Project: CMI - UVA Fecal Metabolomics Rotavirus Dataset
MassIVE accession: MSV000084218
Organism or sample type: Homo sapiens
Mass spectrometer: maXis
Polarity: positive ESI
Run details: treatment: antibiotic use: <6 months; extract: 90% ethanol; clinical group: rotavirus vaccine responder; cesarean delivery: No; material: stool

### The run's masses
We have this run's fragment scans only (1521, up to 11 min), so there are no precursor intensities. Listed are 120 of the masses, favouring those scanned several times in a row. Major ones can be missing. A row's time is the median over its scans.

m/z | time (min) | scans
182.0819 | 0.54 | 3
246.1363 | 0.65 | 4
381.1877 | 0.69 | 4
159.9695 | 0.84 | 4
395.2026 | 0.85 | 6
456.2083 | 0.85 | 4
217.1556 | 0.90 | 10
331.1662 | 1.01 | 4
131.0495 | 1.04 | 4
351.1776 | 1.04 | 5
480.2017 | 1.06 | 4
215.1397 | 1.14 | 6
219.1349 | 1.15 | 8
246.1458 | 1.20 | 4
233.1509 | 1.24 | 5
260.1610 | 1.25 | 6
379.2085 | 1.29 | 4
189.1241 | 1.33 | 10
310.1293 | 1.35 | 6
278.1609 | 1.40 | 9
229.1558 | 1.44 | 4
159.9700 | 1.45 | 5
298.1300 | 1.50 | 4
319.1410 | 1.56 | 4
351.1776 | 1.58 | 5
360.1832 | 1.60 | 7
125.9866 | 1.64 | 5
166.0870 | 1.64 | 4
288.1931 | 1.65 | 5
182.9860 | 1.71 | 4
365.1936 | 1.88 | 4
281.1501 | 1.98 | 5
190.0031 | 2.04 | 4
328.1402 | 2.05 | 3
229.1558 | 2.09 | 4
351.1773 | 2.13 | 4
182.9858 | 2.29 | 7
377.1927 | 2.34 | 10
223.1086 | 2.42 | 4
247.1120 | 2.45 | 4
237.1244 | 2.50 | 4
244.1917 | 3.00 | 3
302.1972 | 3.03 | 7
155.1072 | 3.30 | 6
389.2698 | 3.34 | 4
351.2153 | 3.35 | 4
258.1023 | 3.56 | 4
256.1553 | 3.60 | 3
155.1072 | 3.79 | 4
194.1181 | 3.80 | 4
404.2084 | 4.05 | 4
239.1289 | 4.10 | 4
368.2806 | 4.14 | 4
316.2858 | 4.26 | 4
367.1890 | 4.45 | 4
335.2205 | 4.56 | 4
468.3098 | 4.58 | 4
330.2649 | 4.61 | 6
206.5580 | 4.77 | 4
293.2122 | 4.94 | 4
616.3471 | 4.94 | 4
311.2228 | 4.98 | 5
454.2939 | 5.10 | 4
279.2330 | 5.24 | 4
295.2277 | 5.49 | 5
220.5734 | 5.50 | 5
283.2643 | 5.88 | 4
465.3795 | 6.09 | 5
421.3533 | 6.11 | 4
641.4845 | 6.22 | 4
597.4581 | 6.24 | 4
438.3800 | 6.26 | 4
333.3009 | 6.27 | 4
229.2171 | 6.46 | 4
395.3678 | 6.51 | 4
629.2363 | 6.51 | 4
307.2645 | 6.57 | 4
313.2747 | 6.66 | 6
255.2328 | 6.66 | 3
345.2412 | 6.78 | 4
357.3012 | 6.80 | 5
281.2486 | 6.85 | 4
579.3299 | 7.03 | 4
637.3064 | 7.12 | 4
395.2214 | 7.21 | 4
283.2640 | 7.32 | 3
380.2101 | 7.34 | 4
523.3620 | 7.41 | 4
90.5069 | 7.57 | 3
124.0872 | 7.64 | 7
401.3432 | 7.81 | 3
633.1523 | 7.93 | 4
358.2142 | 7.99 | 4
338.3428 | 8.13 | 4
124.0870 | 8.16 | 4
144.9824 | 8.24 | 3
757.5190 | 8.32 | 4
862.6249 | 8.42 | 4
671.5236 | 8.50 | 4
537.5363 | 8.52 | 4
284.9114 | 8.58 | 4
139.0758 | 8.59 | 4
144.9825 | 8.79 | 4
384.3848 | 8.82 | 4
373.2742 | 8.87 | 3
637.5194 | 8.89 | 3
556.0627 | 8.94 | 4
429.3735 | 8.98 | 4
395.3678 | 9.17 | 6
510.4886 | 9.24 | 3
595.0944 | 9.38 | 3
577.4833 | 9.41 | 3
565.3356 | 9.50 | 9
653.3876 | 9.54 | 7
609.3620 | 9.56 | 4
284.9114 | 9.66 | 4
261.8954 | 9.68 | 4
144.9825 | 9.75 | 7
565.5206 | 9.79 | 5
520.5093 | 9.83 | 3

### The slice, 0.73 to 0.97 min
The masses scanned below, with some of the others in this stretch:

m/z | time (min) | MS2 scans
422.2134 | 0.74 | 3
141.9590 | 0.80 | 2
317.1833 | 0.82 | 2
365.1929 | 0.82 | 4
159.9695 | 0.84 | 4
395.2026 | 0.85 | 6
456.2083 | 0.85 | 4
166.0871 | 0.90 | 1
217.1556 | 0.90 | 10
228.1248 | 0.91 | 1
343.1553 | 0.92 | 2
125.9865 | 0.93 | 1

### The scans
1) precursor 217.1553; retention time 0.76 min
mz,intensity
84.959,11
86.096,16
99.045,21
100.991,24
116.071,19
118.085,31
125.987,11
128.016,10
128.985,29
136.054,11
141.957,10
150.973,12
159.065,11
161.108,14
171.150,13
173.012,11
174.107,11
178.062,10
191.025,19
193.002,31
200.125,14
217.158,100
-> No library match. No confident formula. Precursor loses CH2O2 to 171.150. Small ions: 171.150 C9H19N2O+, 116.071 C5H10NO2+, 86.096 C5H12N+. Often a marker: 86.096 (leucine or isoleucine immonium); isomers are possible.

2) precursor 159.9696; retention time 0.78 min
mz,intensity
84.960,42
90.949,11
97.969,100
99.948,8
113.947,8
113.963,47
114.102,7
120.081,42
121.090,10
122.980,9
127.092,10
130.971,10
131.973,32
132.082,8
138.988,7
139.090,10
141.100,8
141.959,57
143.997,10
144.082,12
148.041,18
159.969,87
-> Likely inorganic or metal-containing ion. Confidence 0.65.

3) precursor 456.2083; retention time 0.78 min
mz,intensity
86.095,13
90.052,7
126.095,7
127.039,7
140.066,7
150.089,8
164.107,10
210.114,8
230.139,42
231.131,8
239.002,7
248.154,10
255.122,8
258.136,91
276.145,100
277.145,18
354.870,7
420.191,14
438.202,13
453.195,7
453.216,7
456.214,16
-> Ion C18H34NO12+, likely [M+H]+ of C18H33NO12; structure open.

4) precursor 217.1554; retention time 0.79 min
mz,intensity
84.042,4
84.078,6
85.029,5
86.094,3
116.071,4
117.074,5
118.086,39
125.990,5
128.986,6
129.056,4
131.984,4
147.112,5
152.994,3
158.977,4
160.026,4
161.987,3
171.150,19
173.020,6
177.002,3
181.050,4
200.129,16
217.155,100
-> Ion C10H21N2O3+, likely [M+H]+ of C10H20N2O3; structure open. Confidence 0.80.
Peaks:
- 85.029 C4H5O2+
- 116.071 C5H10NO2+
- 118.086 C5H12NO2+ loss of C5H9NO
- 147.112 C6H15N2O2+ loss of C4H6O
- 171.150 C9H19N2O+ loss of CH2O2
- 200.129 C10H18NO3+ loss of NH3
- 217.155 C10H21N2O3+ (precursor)

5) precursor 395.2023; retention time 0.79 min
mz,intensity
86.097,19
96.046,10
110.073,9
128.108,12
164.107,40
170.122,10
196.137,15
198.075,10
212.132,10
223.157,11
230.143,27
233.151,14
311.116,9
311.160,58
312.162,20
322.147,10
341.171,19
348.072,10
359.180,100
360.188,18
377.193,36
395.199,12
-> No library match. No confident formula. Precursor loses 2 H2O to 359.180, 3 H2O to 341.171. Small ions: 128.108 C7H14NO+, 86.097 C5H12N+. Often a marker: 86.097 (leucine or isoleucine immonium); isomers are possible.

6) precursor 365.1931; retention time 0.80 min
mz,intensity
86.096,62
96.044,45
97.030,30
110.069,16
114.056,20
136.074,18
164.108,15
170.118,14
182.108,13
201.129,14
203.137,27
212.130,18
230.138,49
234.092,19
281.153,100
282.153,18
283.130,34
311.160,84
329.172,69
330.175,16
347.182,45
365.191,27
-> Ion formula probably C15H29N2O8+. Confidence 0.84.
Peaks:
- 86.096 C5H12N+
- 96.044 C5H6NO+
- 164.108 C10H14NO+
- 170.118 C9H16NO2+
- 212.130 C14H16N2+•
- 230.138 C11H20NO4+
- 283.130 C13H19N2O5+
- 311.160 C15H23N2O5+ loss of 3 H2O
- 329.172 C15H25N2O6+ loss of 2 H2O
- 347.182 C15H27N2O7+ loss of H2O
- 365.191 C15H29N2O8+ (precursor)

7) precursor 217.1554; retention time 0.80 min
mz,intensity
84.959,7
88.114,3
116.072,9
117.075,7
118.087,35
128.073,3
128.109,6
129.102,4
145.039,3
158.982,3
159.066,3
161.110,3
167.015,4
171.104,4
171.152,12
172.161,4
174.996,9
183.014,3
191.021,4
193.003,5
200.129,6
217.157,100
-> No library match. No confident formula. Precursor loses NH3 to 200.129. Small ions: 129.102 C6H13N2O+, 118.087 C5H12NO2+.

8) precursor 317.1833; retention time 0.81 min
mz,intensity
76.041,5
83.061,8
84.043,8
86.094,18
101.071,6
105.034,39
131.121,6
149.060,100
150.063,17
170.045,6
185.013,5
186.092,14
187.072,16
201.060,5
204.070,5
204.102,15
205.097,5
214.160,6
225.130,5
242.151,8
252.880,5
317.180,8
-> Ion formula probably C13H25N4O5+. The call may need more than this one scan. Confidence 0.62.
Peaks:
- 83.061 C4H7N2+
- 101.071 C4H9N2O+
- 105.034 C7H5O+
- 149.060 C9H9O2+
- 170.045 C7H8NO4+
- 186.092 C12H12NO+
- 187.072 C7H11N2O4+
- 204.102 C12H14NO2+
- 205.097 C11H13N2O2+
- 242.151 C11H20N3O3+ loss of C2H5NO2
- 317.180 C13H25N4O5+ (precursor)

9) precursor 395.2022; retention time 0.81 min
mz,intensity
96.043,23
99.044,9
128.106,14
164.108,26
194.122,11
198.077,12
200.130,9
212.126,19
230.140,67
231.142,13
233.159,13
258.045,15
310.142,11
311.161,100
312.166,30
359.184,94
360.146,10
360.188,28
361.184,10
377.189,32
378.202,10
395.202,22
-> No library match. No confident formula. Small ions: 164.108 C10H14NO+, 99.044 C5H7O2+.

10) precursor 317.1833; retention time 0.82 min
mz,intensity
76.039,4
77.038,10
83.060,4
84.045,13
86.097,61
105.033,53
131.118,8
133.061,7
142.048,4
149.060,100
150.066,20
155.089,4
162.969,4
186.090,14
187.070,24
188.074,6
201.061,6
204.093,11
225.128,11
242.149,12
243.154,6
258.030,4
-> Ion formula probably C13H25N4O5+. The call may need more than this one scan. Confidence 0.65.
Peaks:
- 76.039 C2H6NO2+
- 83.060 C4H7N2+
- 84.045 C4H6NO+
- 86.097 C5H12N+
- 105.033 C7H5O+
- 131.118 C6H15N2O+
- 133.061 C4H9N2O3+
- 149.060 C9H9O2+
- 242.149 C11H20N3O3+ loss of C2H5NO2

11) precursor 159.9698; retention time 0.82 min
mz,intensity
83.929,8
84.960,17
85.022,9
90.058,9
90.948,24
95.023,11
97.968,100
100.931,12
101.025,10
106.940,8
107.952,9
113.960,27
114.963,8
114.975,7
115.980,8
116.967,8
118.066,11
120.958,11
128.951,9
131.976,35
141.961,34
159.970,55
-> Likely inorganic or metal-containing ion. Confidence 0.65.

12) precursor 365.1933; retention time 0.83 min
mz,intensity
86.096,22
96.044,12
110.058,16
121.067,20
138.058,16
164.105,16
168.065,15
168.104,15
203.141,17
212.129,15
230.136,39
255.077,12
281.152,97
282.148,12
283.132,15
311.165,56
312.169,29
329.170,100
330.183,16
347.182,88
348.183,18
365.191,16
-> Ion formula probably C15H29N2O8+.

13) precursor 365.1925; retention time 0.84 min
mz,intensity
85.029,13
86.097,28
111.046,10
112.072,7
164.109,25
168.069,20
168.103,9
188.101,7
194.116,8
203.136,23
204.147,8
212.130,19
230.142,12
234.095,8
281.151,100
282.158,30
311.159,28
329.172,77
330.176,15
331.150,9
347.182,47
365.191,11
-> The ion is C15H29N2O8+. Confidence 0.91.
Peaks:
- 85.029 C4H5O2+
- 86.097 C5H12N+
- 168.069 C11H8N2+•
- 230.142 C14H18N2O+•
- 281.151 C14H21N2O4+
- 282.158 C14H22N2O4+•
- 311.159 C15H23N2O5+ loss of 3 H2O
- 329.172 C15H25N2O6+ loss of 2 H2O
- 331.150 C14H23N2O7+
- 347.182 C15H27N2O7+ loss of H2O
- 365.191 C15H29N2O8+ (precursor)

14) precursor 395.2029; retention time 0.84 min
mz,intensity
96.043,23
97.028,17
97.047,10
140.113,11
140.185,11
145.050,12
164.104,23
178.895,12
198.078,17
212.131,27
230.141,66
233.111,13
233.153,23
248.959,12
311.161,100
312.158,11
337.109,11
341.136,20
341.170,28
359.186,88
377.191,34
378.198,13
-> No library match. No confident formula. Precursor loses H2O to 377.191, 3 H2O to 341.170.

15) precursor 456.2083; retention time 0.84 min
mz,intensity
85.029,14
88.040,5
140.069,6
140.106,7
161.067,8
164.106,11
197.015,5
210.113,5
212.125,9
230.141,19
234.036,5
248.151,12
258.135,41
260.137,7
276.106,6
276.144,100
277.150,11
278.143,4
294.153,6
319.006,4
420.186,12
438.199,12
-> Ion C18H34NO12+, likely [M+H]+ of C18H33NO12; structure open. Confidence 0.80.
Candidates for C18H33NO12 [M+H]+, with the chance of each:
- CC(C)CC(NCC1(O)OCC(O)C(OC2OC(CO)C(O)C(O)C2O)C1O)C(=O)O 0.15
- CC(C)CC(NCC1(O)OC(CO)C(OC2OC(CO)C(O)C(O)C2O)C1O)C(=O)O 0.06
- not listed 0.79
Peaks:
- 85.029 C4H5O2+
- 88.040 C3H6NO2+
- 210.113 C11H16NO3+
- 258.135 C12H20NO5+
- 276.144 C12H22NO6+
- 420.186 C18H30NO10+ loss of 2 H2O
- 438.199 C18H32NO11+ loss of H2O

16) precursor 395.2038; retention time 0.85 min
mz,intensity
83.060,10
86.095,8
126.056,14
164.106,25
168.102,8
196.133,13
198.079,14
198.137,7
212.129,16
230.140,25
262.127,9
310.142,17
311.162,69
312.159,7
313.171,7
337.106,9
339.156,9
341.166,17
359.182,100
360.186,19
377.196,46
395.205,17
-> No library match. No confident formula. Precursor loses 2 H2O to 359.182. Small ions: 126.056 C6H8NO2+, 83.060 C4H7N2+.

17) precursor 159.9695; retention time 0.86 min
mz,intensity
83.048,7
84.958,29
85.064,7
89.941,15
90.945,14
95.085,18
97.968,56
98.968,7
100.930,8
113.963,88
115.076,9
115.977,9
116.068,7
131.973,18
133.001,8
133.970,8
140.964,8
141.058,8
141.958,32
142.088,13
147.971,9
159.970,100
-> Ion formula probably C4H2NO4S+. A better scan would help confirm this.

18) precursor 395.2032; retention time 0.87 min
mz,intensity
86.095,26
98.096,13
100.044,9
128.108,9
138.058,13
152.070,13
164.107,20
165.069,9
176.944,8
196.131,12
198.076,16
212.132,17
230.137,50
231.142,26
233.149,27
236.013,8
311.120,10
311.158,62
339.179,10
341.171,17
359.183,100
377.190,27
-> Ion formula probably C16H31N2O9+. Confidence 0.59.
Peaks:
- 98.096 C6H12N+
- 128.108 C7H14NO+
- 152.070 C8H10NO2+
- 164.107 C10H14NO+
- 198.076 C9H12NO4+
- 212.132 C14H16N2+•
- 233.149 C10H21N2O4+
- 341.171 C16H25N2O6+ loss of 3 H2O
- 359.183 C16H27N2O7+ loss of 2 H2O

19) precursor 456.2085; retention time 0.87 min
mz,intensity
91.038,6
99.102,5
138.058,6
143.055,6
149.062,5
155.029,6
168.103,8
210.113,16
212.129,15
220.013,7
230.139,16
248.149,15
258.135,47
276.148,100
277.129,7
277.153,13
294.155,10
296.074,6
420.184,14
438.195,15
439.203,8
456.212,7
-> The ion is C18H34NO12+. A better scan would help confirm this.

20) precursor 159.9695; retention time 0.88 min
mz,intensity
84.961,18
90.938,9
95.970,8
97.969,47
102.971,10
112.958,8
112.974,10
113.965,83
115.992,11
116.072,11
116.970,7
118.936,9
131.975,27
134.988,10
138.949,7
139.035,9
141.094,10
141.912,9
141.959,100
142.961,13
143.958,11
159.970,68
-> Likely inorganic or metal-containing ion. Confidence 0.80.

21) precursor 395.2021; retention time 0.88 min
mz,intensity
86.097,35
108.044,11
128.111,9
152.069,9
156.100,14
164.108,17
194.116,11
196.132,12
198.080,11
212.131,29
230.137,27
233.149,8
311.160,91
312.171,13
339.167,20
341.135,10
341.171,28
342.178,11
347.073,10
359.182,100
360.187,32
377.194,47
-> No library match. No confident formula. Small ions: 86.097 C5H12N+. Often a marker: 86.097 (leucine or isoleucine immonium); isomers are possible.

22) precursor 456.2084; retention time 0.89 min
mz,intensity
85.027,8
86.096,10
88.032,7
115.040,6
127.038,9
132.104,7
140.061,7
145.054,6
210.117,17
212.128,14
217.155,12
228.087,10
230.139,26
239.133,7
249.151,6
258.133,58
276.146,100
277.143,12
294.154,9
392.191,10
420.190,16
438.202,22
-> Ion C18H34NO12+, likely [M+H]+ of C18H33NO12; structure open.

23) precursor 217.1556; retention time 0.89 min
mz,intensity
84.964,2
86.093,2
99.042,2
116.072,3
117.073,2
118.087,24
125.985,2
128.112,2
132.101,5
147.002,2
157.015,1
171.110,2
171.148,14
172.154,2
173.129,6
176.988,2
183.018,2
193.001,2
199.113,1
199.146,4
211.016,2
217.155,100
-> Ion C10H21N2O3+, likely [M+H]+ of C10H20N2O3; structure open. Confidence 0.80. Likely class: Carboxylic acids and derivatives.
Peaks:
- 118.087 C5H12NO2+ loss of C5H9NO
- 173.129 C8H17N2O2+ loss of C2H4O
- 217.155 C10H21N2O3+ (precursor)

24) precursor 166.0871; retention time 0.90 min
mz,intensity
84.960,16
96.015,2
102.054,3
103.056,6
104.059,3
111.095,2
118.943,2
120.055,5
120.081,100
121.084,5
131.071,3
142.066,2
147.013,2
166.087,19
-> [M+H]+ of C9H11NO2, probably Phenylalanine, NC(Cc1ccccc1)C(=O)O. Confidence 0.84. Likely class: Carboxylic acids and derivatives. A better scan would help confirm this.
Candidates for C9H11NO2 [M+H]+, with the chance of each:
- Phenylalanine, NC(Cc1ccccc1)C(=O)O 0.84
- not listed 0.16
Peaks:
- 120.081 C8H10N+ phenylalanine immonium
- 166.087 C9H12NO2+ (precursor)

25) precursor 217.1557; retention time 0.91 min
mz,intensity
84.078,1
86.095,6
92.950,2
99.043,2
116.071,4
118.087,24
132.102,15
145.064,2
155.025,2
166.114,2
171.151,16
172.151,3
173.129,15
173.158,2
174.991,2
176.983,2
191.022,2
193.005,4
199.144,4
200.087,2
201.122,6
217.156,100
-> Ion formula probably C10H21N2O3+. A better scan would help confirm this.

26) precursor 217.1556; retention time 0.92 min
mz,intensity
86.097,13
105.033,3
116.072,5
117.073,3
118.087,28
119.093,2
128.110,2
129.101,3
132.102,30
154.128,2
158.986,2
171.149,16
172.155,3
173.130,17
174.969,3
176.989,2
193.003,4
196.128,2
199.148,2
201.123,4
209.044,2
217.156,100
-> Ion C10H21N2O3+, likely [M+H]+ of C10H20N2O3; structure open. A better scan would help confirm this. Confidence 0.74.
Peaks:
- 86.097 C5H12N+
- 116.072 C5H10NO2+
- 118.087 C5H12NO2+ loss of C5H9NO
- 132.102 C6H14NO2+ loss of C4H7NO
- 171.149 C9H19N2O+ loss of CH2O2
- 201.123 C9H17N2O3+ loss of CH4
- 217.156 C10H21N2O3+ (precursor)

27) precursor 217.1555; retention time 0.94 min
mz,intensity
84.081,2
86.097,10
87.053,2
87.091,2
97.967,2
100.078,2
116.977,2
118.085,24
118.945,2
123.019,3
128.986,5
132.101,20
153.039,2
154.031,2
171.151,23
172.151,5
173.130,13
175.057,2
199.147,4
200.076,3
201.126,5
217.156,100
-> The ion is C10H21N2O3+. A better scan would help confirm this.

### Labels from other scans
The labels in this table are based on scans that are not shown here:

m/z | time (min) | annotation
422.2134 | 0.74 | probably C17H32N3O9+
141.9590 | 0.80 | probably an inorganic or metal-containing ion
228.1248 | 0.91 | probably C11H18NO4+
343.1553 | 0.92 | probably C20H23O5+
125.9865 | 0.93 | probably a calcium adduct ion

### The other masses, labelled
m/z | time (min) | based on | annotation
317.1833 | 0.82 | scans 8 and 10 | tentatively C13H25N4O5+
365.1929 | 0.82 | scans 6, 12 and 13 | tentatively C15H29N2O8+
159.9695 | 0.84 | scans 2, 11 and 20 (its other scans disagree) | probably an inorganic or metal-containing ion
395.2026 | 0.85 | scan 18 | tentatively C16H31N2O9+
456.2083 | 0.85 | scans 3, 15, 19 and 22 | probably C18H33NO12 [M+H]+
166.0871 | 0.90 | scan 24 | likely Phenylalanine, C9H11NO2 [M+H]+
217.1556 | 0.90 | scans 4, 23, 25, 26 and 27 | probably C10H20N2O3 [M+H]+